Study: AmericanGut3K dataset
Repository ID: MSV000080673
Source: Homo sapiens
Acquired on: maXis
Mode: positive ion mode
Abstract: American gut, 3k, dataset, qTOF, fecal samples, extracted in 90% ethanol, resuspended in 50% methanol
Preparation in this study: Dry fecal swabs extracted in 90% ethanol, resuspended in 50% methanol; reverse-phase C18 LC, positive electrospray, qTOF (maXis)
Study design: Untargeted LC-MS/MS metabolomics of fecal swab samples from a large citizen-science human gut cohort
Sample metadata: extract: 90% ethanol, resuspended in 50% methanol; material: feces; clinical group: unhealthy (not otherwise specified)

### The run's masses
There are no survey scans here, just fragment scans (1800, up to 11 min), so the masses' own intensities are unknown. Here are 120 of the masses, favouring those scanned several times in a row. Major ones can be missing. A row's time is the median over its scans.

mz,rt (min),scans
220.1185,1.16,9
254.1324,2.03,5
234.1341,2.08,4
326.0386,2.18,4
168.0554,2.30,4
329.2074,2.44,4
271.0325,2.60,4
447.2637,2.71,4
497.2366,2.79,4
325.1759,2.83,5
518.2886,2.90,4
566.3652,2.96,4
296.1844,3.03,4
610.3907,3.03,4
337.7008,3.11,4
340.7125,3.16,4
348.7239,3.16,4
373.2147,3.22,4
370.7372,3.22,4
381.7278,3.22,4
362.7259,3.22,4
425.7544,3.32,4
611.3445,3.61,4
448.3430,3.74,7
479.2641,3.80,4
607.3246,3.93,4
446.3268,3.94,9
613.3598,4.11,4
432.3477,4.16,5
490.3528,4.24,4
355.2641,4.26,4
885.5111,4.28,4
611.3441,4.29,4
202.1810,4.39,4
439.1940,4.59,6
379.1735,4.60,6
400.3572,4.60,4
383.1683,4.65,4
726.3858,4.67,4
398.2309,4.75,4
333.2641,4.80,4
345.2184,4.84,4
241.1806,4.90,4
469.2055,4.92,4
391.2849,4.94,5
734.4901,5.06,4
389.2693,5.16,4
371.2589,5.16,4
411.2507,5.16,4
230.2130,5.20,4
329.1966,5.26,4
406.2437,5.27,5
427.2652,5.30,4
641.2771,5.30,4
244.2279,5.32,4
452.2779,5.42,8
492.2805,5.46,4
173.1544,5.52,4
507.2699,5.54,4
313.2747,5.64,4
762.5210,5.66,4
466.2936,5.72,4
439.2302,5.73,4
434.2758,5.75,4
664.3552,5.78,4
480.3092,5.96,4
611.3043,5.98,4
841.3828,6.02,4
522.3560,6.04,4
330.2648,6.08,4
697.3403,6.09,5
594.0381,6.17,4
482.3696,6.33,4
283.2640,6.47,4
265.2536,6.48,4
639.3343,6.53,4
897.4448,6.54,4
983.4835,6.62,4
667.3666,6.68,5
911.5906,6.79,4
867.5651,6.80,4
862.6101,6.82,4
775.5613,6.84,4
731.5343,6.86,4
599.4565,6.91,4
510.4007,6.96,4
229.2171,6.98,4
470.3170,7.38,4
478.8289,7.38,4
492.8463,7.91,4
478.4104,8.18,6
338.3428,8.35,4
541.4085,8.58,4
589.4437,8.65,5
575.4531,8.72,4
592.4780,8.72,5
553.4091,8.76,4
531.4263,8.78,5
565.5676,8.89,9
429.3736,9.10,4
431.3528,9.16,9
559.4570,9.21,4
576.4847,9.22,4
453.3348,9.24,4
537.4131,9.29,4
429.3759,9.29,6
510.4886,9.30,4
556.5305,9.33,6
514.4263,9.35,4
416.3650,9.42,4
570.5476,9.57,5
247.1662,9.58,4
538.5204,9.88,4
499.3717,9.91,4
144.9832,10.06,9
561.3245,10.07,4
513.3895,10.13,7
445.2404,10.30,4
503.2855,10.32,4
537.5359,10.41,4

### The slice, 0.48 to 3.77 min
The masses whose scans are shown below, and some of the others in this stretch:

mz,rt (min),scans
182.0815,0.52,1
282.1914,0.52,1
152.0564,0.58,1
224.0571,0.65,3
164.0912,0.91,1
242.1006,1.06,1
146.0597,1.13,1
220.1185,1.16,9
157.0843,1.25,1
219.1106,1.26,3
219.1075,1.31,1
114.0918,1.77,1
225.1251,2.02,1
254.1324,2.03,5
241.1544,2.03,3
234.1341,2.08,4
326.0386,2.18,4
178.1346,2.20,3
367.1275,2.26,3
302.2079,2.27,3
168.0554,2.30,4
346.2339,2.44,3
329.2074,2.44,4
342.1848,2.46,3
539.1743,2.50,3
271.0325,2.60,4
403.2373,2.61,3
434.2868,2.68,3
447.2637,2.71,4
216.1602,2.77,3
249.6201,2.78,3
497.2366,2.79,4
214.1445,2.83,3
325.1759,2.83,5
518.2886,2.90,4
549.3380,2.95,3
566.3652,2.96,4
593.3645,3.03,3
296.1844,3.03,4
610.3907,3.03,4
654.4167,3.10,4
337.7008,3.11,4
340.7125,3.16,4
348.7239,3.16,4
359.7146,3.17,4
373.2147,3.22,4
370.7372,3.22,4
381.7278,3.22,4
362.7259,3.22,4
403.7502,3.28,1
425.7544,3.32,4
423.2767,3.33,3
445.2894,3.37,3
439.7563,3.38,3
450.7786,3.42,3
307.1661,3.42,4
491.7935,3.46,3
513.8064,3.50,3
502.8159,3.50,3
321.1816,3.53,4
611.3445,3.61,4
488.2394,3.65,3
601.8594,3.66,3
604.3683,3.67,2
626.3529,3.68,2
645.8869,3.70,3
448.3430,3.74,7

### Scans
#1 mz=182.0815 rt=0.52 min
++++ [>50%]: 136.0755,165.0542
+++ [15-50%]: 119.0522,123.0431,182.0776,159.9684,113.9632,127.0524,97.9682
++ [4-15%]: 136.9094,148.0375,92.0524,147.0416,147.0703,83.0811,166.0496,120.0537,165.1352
Ion formula C9H12NO3+; adduct and structure open. This scan alone may not settle the call.

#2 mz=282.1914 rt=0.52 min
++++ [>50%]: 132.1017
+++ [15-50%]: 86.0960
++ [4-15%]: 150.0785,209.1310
Likely formula C12H27NO6 ([M+H]+, ion C12H28NO6+). This scan alone may not settle the call.
Peak assignments: m/z 86.0960 C5H12N+; m/z 132.1017 C6H14NO2+
Possible structures for C12H27NO6 [M+H]+ (probability): OCCOCCOCCOCCN(CCO)CCO: 0.13; OCCOCCNCCOCCOCCOCCO: 0.05; none of these: 0.82

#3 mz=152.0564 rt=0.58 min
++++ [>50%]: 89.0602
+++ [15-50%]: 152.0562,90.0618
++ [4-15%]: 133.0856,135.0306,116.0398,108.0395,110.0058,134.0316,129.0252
Best ion formula, uncertain: C5H6N5O+. This scan alone may not settle the call. Some main peaks are unassigned, so the spectrum may be mixed.

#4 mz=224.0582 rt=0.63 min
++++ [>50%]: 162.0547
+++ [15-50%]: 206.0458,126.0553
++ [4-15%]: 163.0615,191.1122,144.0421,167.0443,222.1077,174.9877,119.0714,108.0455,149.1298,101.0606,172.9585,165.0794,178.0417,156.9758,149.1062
Fragments with one fitting formula: 119.0714 C5H11O3+, 108.0455 C6H6NO+, 101.0606 C5H9O2+.

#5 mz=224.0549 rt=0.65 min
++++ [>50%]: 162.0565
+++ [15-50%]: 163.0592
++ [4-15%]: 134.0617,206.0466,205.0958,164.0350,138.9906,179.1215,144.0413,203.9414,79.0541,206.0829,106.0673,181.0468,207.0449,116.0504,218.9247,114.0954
Likely formula C10H9NO5 ([M+H]+, ion C10H10NO5+). This scan alone may not settle the call.
Peak assignments: m/z 79.0541 C6H7+; m/z 116.0504 C8H6N+; m/z 162.0565 C9H8NO2+ (CH2O3 lost); m/z 164.0350 C8H6NO3+ (C2H4O2 lost); m/z 206.0466 C10H8NO4+ (H2O lost)
Possible structures for C10H9NO5 [M+H]+ (probability): 2,3-dihydro-3,5-dihydroxy-2-oxo-3-indoleacetic acid, O=C(O)CC1(O)C(=O)Nc2ccc(O)cc21: 0.32; 3-(2-carboxyethanimidoyl)-2-hydroxybenzoic acid, N=C(CC(=O)O)c1cccc(C(=O)O)c1O: 0.03; none of these: 0.65

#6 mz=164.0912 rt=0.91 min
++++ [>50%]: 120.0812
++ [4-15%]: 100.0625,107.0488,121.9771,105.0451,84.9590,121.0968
No annotation.

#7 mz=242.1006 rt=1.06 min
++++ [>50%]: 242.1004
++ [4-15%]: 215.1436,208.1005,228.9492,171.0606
Best ion formula, uncertain: C9H17NNaO5+. Another ion of the same compound would help confirm this.

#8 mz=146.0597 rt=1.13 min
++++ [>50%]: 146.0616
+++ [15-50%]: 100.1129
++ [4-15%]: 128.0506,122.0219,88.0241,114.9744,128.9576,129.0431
Best ion formula, uncertain: C9H8NO+.

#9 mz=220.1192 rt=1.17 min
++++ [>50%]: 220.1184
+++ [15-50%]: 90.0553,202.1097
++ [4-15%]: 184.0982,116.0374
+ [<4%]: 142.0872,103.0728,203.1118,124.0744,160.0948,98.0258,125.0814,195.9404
Likely pantothenic acid, CC(C)(CO)C(O)C(=O)NCCC(=O)O (C9H17NO5, [M+H]+). Likely class: Organooxygen compounds. This scan alone may not settle the call.
Peak assignments: m/z 90.0553 C3H8NO2+; m/z 142.0872 C7H12NO2+ (C2H6O3 lost); m/z 184.0982 C9H14NO3+ (2 H2O lost); m/z 220.1184 precursor
Possible structures for C9H17NO5 [M+H]+ (probability): pantothenic acid, CC(C)(CO)C(O)C(=O)NCCC(=O)O: 0.87; none of these: 0.13

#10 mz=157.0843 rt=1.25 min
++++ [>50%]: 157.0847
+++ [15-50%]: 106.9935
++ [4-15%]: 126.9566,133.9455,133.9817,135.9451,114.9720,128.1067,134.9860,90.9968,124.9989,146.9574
Best ion formula, uncertain: C6H14NaO3+. This spectrum alone may not be enough to confirm it.

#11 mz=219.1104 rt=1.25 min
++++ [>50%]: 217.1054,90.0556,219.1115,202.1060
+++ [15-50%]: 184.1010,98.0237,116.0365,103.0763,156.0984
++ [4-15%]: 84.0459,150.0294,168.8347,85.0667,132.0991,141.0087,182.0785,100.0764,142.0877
Best ion formula, uncertain: C10H16N2NaO2+. Another ion of the same compound would help confirm this.

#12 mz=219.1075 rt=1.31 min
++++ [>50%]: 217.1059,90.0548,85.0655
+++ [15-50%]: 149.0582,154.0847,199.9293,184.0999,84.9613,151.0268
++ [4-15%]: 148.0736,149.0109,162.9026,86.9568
Fragments with one fitting formula: 90.0548 C3H8NO2+, 85.0655 C5H9O+.

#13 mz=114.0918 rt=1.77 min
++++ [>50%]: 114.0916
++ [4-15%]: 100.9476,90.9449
Ion formula C6H12NO+; adduct and structure open. This scan alone may not settle the call.

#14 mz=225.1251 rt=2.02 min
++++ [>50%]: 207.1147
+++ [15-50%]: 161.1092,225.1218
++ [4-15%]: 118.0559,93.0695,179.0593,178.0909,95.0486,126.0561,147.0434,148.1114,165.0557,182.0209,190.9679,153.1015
Mass differences fit H2O to 207.1147, CH2O2 + H2O to 161.1092. Fragments with one fitting formula: 126.0561 C6H8NO2+, 93.0695 C7H9+. Candidate ion formulas, none certain: C9H22O4P+ 0.45.

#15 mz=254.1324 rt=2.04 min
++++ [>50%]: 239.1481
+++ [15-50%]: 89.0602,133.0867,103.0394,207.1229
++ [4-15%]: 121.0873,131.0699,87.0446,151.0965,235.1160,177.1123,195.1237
No confident match or formula.

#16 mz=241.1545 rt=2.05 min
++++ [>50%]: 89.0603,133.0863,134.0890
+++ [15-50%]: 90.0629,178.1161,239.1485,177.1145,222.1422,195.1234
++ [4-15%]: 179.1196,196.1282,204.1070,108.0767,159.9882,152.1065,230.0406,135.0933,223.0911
Best ion formula, uncertain: C12H21N2O3+. This scan alone may not settle the call.
Peak assignments: m/z 179.1196 C10H15N2O+ (C2H6O2 lost)

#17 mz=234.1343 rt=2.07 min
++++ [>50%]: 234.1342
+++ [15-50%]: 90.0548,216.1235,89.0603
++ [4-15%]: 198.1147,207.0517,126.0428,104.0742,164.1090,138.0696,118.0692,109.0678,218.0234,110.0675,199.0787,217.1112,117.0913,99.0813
Best ion formula, uncertain: C10H20NO5+.

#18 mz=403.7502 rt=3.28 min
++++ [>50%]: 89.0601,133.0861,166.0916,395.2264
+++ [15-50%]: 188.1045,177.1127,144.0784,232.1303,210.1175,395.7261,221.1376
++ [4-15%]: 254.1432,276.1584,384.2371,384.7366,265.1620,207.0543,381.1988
Fragments with one fitting formula: 89.0601 C4H9O2+. Possible markers: 89.0601 (polyethylene glycol unit).

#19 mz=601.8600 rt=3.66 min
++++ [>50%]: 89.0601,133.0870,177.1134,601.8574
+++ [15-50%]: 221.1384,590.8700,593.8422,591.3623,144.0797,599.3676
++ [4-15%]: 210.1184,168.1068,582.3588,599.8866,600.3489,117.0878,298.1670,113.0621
Fragments with one fitting formula: 133.0870 C6H13O3+, 89.0601 C4H9O2+. Possible markers: 133.0870 (polyethylene glycol unit), 89.0601 (polyethylene glycol unit).

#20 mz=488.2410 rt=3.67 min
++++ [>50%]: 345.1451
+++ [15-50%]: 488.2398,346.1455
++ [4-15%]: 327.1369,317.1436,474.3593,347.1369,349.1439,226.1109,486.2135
Ion formula C25H34N3O7+; adduct and structure open. This scan alone may not settle the call.
Peak assignments: m/z 327.1369 C18H19N2O4+; m/z 345.1451 C18H21N2O5+; m/z 349.1439 C22H21O4+; m/z 488.2398 precursor

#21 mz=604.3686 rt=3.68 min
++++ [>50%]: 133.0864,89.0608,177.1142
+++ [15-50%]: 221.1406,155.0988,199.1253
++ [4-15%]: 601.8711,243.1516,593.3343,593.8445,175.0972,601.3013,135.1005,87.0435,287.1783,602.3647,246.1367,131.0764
Best ion formula, uncertain: C30H54NO11+. This scan alone may not settle the call.
Peak assignments: m/z 87.0435 C4H7O2+; m/z 89.0608 C4H9O2+; m/z 133.0864 C6H13O3+; m/z 175.0972 C8H15O4+; m/z 221.1406 C10H21O5+

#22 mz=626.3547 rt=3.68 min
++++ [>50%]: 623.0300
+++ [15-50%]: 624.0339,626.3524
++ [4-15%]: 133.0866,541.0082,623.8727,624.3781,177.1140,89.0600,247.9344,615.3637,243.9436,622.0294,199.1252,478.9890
Best ion formula, uncertain: C30H53NNaO11+. Another ion of the same compound would help confirm this. Some main peaks are unassigned, so the spectrum may be mixed.

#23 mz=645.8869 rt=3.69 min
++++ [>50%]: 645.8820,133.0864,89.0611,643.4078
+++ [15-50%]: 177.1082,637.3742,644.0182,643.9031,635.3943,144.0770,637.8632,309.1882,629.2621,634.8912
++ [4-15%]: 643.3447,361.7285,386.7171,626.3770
Fragments with one fitting formula: 144.0770 C5H10N3O2+, 89.0611 C4H9O2+. Possible markers: 89.0611 (polyethylene glycol unit).

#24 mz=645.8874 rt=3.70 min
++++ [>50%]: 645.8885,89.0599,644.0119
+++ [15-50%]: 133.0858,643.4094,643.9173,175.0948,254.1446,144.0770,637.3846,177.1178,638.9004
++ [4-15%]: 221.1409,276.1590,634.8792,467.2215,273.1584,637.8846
Fragments with one fitting formula: 144.0770 C5H10N3O2+, 89.0599 C4H9O2+. Possible markers: 89.0599 (polyethylene glycol unit).

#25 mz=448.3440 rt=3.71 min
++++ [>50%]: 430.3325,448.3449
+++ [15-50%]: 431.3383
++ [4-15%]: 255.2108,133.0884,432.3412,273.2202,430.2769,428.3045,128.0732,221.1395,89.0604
Best ion formula, uncertain: C27H46NO4+. Likely class: Steroids and steroid derivatives.
Peak assignments: m/z 255.2108 C19H27+; m/z 430.3325 C27H44NO3+ (H2O lost); m/z 448.3449 precursor

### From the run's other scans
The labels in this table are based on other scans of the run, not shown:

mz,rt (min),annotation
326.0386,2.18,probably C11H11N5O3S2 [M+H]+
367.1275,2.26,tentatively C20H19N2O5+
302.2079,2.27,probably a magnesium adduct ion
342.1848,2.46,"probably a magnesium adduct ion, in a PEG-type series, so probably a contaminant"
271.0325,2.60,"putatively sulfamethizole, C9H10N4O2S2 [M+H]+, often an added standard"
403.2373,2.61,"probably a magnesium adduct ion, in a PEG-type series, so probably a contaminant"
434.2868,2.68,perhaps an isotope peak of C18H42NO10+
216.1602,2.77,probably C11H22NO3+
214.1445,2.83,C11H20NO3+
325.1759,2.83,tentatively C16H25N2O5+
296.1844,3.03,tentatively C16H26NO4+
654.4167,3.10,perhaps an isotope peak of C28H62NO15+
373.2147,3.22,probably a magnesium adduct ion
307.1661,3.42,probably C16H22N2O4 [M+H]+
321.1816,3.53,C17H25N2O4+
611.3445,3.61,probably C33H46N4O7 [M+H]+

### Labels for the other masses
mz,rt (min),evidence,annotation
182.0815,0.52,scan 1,probably C9H12NO3+
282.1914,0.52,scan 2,probably C12H27NO6 [M+H]+
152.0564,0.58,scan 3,tentatively C5H6N5O+ (the spectrum may be mixed)
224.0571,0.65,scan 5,probably C10H9NO5 [M+H]+
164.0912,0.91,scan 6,unlabelled
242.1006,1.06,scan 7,tentatively C9H17NNaO5+
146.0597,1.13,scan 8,tentatively C9H8NO+
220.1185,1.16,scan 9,"likely pantothenic acid, C9H17NO5 [M+H]+"
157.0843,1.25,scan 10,tentatively C6H14NaO3+
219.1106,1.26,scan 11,tentatively C10H16N2NaO2+
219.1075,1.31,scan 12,unlabelled
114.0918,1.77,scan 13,probably C6H12NO+
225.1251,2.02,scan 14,unlabelled
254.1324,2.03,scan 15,unlabelled
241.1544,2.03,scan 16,tentatively C12H21N2O3+
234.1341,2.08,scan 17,tentatively C10H20NO5+
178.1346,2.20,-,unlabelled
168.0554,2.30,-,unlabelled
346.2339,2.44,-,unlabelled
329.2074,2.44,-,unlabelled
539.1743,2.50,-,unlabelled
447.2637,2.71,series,"probably a PEG-type polymer or detergent, in a series 44.026 Da apart in neutral mass"
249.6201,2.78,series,"probably a PEG-type polymer or detergent, in a series 44.026 Da apart in neutral mass"
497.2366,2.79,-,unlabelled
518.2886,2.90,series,"probably a PEG-type polymer or detergent, in a series 44.026 Da apart in neutral mass"
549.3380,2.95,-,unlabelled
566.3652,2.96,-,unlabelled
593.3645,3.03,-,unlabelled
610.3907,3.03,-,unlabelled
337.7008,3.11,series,"probably a PEG-type polymer or detergent, in a series 44.026 Da apart in neutral mass"
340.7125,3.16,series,"probably a PEG-type polymer or detergent, in a series 44.026 Da apart in neutral mass"
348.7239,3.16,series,"probably a PEG-type polymer or detergent, in a series 44.026 Da apart in neutral mass"
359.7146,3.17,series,"probably a PEG-type polymer or detergent, in a series 44.026 Da apart in neutral mass"
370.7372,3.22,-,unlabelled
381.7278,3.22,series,"probably a PEG-type polymer or detergent, in a series 44.026 Da apart in neutral mass"
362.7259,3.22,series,"probably a PEG-type polymer or detergent, in a series 44.026 Da apart in neutral mass"
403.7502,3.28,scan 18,unlabelled
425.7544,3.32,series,"probably a PEG-type polymer or detergent, in a series 44.026 Da apart in neutral mass"
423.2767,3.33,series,"probably a PEG-type polymer or detergent, in a series 44.026 Da apart in neutral mass"
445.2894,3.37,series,"probably a PEG-type polymer or detergent, in a series 44.026 Da apart in neutral mass"
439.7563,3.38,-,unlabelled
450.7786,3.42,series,"probably a PEG-type polymer or detergent, in a series 44.026 Da apart in neutral mass"
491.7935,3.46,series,"probably a PEG-type polymer or detergent, in a series 44.026 Da apart in neutral mass"
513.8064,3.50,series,"probably a PEG-type polymer or detergent, in a series 44.026 Da apart in neutral mass"
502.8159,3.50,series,"probably a PEG-type polymer or detergent, in a series 44.026 Da apart in neutral mass"
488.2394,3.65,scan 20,probably C25H34N3O7+
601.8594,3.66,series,"probably a PEG-type polymer or detergent, in a series 44.026 Da apart in neutral mass"
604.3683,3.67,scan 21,tentatively C30H54NO11+
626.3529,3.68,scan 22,tentatively C30H53NNaO11+ (the spectrum may be mixed)
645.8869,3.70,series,"probably a PEG-type polymer or detergent, in a series 44.026 Da apart in neutral mass"
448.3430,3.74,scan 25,tentatively C27H46NO4+